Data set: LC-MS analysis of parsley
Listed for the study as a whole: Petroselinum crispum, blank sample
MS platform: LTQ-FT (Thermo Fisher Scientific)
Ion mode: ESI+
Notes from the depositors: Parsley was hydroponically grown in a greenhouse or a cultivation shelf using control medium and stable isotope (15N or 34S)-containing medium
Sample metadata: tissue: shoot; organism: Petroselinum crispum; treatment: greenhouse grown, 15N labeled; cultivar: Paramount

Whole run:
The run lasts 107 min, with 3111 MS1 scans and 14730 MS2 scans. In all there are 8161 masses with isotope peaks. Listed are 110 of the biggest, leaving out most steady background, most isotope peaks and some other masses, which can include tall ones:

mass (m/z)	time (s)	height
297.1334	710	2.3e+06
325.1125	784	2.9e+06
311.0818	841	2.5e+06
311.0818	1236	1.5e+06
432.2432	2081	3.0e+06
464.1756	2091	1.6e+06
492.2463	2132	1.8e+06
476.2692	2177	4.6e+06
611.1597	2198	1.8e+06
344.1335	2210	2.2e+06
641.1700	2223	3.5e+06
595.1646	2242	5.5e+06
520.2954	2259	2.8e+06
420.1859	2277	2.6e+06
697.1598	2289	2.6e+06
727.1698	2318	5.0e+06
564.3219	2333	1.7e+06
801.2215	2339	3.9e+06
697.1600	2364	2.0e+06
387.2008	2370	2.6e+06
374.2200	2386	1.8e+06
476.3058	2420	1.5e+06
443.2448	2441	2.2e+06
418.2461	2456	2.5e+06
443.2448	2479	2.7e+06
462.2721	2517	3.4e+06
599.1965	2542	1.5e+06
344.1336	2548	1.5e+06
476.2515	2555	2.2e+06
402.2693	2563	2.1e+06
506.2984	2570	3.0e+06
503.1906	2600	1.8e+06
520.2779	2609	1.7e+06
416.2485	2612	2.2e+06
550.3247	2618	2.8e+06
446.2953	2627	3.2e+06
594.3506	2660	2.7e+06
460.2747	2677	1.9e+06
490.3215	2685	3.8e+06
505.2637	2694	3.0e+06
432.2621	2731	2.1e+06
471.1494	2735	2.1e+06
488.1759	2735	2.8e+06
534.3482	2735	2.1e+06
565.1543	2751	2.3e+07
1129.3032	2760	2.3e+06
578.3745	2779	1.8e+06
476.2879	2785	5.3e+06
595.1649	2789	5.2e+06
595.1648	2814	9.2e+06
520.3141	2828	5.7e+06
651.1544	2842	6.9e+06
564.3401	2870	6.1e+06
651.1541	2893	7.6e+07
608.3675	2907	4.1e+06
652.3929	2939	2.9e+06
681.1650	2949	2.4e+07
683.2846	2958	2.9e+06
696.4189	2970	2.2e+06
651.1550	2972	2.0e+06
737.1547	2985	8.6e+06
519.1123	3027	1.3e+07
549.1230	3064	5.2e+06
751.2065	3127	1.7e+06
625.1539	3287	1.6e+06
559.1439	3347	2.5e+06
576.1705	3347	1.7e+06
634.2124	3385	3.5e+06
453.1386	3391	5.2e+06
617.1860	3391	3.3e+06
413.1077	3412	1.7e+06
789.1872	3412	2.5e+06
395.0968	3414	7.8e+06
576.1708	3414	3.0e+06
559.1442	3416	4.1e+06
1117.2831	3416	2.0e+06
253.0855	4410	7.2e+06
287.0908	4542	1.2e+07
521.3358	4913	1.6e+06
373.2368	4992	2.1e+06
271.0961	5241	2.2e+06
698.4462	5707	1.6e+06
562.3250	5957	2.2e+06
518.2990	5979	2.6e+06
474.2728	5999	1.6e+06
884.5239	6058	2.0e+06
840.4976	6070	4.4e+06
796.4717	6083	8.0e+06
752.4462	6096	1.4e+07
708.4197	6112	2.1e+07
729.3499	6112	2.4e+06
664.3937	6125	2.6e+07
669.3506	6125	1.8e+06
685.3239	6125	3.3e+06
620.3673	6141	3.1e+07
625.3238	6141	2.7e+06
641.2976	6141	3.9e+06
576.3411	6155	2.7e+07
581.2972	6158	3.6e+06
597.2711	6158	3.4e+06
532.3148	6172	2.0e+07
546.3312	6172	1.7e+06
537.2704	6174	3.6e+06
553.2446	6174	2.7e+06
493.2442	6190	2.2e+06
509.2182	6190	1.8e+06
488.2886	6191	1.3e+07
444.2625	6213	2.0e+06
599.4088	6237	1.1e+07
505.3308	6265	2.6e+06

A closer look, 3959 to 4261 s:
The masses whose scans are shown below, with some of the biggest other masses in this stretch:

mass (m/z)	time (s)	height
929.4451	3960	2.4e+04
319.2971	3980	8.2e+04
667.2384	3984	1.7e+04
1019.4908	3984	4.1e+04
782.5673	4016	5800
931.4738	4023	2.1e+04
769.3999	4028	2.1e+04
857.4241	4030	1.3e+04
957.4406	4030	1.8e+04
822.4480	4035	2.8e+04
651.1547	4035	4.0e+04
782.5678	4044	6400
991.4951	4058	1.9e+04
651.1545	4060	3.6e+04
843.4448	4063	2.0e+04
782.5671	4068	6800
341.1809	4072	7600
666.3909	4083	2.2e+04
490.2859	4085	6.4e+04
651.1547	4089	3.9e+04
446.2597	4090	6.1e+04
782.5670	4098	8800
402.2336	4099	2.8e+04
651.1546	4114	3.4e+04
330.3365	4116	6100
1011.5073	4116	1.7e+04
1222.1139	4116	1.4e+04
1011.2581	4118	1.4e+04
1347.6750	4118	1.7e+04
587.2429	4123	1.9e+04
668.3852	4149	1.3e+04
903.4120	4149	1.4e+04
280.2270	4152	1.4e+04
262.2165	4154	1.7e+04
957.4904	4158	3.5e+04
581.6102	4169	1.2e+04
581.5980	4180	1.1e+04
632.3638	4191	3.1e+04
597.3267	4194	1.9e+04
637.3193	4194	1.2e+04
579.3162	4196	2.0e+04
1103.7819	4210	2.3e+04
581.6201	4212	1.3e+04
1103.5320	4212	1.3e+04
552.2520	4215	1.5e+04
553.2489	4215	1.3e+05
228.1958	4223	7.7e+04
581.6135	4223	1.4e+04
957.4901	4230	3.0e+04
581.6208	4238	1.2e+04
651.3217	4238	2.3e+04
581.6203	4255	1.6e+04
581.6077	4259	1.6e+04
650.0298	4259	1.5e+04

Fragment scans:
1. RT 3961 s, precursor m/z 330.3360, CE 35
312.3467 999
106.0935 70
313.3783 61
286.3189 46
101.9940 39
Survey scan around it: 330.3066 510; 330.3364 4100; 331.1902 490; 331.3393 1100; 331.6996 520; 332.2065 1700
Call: Ion formula probably C20H44NO2+. Some main peaks are unassigned, so the spectrum may be mixed.

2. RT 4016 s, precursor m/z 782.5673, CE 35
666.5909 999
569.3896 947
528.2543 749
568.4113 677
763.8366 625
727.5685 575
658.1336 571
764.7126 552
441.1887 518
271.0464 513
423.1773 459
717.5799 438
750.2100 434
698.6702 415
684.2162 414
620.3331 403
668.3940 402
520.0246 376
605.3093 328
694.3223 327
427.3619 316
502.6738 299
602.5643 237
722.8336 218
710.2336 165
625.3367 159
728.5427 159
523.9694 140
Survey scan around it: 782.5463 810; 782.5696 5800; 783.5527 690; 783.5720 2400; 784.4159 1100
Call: Ion formula probably C44H81NO8P+. This scan alone may not settle the call. Some main peaks are unassigned, so the spectrum may be mixed.

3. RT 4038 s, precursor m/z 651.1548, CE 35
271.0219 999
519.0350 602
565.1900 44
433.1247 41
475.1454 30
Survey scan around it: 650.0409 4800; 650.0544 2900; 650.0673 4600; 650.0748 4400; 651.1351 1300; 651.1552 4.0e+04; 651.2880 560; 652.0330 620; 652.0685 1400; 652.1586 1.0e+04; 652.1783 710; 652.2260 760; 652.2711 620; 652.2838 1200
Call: Composition C29H31O17+; not identified further. This scan alone may not settle the call.

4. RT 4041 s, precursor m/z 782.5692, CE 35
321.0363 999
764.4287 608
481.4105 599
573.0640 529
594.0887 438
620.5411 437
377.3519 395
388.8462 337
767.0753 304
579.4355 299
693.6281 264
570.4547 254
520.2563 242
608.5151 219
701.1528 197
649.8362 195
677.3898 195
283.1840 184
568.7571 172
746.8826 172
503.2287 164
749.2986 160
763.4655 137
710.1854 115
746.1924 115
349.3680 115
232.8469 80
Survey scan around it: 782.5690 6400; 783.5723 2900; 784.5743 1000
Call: Ion formula probably C44H81NO8P+. Some main peaks are unassigned, so the spectrum may be mixed.

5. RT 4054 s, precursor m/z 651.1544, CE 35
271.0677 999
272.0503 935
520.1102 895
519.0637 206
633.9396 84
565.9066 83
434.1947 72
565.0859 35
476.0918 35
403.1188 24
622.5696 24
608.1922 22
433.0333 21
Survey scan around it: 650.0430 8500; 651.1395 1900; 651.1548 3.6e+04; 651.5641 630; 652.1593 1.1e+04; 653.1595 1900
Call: Composition C29H31O17+; not identified further. This scan alone may not settle the call.

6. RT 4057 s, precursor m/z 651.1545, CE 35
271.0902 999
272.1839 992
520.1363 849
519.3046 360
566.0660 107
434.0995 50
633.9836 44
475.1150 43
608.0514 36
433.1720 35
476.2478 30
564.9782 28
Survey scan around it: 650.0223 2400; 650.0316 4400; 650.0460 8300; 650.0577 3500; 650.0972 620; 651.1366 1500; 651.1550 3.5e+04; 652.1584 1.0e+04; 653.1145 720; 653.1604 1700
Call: Composition C29H31O17+; not identified further. This scan alone may not settle the call. Some main peaks are unassigned, so the spectrum may be mixed.

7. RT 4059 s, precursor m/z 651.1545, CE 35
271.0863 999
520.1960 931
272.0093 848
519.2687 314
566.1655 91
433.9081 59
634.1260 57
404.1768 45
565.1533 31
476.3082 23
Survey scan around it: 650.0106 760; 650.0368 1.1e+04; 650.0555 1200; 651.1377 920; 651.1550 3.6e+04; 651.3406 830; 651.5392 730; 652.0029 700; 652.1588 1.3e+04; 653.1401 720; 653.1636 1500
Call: Composition C29H31O17+; not identified further. This scan alone may not settle the call. Some main peaks are unassigned, so the spectrum may be mixed.

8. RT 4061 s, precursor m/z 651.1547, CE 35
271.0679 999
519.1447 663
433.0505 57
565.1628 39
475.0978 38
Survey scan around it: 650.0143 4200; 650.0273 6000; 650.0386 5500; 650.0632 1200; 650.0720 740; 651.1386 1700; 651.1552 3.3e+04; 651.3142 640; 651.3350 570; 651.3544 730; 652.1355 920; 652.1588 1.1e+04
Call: Composition C29H31O17+; not identified further. This scan alone may not settle the call.

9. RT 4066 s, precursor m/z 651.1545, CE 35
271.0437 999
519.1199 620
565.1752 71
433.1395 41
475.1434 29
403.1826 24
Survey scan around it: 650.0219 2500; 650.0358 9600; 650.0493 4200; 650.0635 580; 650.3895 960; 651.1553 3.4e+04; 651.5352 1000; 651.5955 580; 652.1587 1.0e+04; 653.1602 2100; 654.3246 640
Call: Composition C29H31O17+; not identified further. This scan alone may not settle the call.
Assigned peaks: 271.0437: C11H11O8+

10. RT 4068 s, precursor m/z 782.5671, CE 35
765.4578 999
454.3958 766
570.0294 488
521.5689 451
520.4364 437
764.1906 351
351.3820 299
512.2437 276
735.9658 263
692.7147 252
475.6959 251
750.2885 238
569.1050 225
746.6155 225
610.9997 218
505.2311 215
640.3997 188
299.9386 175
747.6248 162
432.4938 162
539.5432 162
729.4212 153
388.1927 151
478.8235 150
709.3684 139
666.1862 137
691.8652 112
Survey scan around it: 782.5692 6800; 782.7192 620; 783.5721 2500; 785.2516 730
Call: Ion formula probably C44H81NO8P+. This scan alone may not settle the call. Some main peaks are unassigned, so the spectrum may be mixed.

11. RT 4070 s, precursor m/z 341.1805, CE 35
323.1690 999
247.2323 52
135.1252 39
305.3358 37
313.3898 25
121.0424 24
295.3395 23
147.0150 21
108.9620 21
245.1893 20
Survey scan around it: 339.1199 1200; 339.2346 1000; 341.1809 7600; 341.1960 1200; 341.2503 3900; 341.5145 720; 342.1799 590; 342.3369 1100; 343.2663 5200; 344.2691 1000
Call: Tentative formulas, best first: C14H29O9+ 0.63. The first would be C14H28O9 as [M+H]+. Neutral losses: H2O to 323.1690.

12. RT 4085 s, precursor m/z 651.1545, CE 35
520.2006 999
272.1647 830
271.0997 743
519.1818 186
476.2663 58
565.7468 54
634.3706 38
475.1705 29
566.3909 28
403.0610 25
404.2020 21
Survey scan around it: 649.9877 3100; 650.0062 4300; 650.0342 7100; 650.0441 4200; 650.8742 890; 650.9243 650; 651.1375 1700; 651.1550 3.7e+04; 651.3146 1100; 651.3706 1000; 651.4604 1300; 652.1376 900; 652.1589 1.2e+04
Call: Composition C29H31O17+; not identified further. This scan alone may not settle the call. Some main peaks are unassigned, so the spectrum may be mixed.

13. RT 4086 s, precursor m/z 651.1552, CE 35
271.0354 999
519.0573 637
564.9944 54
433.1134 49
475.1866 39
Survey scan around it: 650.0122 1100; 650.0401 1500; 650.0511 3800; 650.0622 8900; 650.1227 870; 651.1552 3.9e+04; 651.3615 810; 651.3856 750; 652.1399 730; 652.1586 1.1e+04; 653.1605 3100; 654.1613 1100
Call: Composition C29H31O17+; not identified further. This scan alone may not settle the call. Some main peaks are unassigned, so the spectrum may be mixed.

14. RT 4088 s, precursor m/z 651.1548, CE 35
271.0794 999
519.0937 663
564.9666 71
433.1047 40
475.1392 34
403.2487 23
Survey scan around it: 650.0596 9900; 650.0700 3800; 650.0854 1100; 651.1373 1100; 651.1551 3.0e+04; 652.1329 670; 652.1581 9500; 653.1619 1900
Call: Composition C29H31O17+; not identified further. This scan alone may not settle the call.

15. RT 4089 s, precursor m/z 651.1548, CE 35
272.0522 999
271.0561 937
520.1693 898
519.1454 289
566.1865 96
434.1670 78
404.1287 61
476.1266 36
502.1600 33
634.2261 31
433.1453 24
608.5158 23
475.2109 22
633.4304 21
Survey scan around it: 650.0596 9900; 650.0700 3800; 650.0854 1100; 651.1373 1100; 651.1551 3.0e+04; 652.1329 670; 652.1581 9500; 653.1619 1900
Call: Composition C29H31O17+; not identified further. This scan alone may not settle the call.

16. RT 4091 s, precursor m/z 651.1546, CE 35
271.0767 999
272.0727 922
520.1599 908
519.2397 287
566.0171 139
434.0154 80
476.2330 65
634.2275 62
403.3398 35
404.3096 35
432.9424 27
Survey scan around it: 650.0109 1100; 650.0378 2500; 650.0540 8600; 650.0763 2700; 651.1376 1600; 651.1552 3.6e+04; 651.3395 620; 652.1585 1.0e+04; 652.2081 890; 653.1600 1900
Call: Composition C29H31O17+; not identified further. This scan alone may not settle the call.
Assigned peaks: 271.0767: C19H11O2+ | 520.1599: C25H28O12+•

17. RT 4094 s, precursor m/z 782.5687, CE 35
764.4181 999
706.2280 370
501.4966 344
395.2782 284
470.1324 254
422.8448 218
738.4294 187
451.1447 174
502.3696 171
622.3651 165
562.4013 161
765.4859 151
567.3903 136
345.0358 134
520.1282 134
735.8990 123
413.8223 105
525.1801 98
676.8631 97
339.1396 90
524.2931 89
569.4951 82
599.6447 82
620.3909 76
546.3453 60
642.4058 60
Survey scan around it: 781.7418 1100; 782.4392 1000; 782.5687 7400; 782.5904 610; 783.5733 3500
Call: Ion formula probably C44H81NO8P+. Some main peaks are unassigned, so the spectrum may be mixed.

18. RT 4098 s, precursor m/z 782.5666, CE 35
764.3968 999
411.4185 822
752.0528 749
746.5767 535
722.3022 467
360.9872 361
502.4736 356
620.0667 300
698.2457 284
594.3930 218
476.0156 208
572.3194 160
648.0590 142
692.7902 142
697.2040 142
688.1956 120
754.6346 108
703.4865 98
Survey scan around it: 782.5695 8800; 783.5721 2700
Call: Ion formula probably C44H81NO8P+. This scan alone may not settle the call. Some main peaks are unassigned, so the spectrum may be mixed.

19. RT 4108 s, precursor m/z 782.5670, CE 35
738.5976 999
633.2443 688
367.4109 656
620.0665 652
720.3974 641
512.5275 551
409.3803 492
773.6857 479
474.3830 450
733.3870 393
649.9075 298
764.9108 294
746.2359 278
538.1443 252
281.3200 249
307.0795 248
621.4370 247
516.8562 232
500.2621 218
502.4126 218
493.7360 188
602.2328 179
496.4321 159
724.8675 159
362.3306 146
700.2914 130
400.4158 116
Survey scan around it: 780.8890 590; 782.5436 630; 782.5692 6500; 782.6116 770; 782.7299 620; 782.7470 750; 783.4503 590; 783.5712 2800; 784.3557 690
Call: Ion formula probably C44H81NO8P+. This scan alone may not settle the call. Some main peaks are unassigned, so the spectrum may be mixed.

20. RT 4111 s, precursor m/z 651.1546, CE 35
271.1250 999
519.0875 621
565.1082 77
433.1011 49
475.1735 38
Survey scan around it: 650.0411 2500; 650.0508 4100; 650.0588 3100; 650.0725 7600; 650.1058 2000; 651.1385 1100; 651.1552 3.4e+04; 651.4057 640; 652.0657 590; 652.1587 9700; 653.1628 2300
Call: Tentative formulas, best first: C23H32N4O16P+ 0.15.

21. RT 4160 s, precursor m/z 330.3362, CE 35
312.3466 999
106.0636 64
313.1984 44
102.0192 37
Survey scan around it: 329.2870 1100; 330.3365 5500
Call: Ion formula probably C20H44NO2+. Some main peaks are unassigned, so the spectrum may be mixed.

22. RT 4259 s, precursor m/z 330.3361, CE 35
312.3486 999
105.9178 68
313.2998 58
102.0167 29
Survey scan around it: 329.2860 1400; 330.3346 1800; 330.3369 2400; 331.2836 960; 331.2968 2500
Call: Ion formula probably C20H44NO2+. Some main peaks are unassigned, so the spectrum may be mixed.

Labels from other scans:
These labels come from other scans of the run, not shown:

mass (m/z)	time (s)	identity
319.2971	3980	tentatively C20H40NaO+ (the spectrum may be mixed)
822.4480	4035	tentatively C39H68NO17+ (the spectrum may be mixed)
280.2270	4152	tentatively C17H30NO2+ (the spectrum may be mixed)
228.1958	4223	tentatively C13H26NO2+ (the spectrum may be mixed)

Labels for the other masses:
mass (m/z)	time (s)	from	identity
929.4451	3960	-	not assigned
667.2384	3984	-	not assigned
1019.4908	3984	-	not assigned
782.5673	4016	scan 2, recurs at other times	tentatively C44H81NO8P+ (the spectrum may be mixed) (perhaps background, or a peak's tail)
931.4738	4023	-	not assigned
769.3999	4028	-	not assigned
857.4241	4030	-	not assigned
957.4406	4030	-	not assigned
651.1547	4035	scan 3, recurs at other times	probably C29H31O17+ (perhaps background, or a peak's tail)
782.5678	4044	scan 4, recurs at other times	tentatively C44H81NO8P+ (the spectrum may be mixed) (perhaps background, or a peak's tail)
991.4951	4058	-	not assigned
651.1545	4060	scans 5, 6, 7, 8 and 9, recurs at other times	probably C29H31O17+ (perhaps background, or a peak's tail)
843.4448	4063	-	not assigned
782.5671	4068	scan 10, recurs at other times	tentatively C44H81NO8P+ (the spectrum may be mixed) (perhaps background, or a peak's tail)
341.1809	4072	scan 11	not assigned
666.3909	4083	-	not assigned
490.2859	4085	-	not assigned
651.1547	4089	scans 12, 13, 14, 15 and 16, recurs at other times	probably C29H31O17+ (the spectrum may be mixed) (perhaps background, or a peak's tail)
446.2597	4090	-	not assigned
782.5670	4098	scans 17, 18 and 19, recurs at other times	tentatively C44H81NO8P+ (the spectrum may be mixed) (perhaps background, or a peak's tail)
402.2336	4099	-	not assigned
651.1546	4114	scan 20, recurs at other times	not assigned (perhaps background, or a peak's tail)
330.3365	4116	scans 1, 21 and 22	tentatively C20H44NO2+ (the spectrum may be mixed)
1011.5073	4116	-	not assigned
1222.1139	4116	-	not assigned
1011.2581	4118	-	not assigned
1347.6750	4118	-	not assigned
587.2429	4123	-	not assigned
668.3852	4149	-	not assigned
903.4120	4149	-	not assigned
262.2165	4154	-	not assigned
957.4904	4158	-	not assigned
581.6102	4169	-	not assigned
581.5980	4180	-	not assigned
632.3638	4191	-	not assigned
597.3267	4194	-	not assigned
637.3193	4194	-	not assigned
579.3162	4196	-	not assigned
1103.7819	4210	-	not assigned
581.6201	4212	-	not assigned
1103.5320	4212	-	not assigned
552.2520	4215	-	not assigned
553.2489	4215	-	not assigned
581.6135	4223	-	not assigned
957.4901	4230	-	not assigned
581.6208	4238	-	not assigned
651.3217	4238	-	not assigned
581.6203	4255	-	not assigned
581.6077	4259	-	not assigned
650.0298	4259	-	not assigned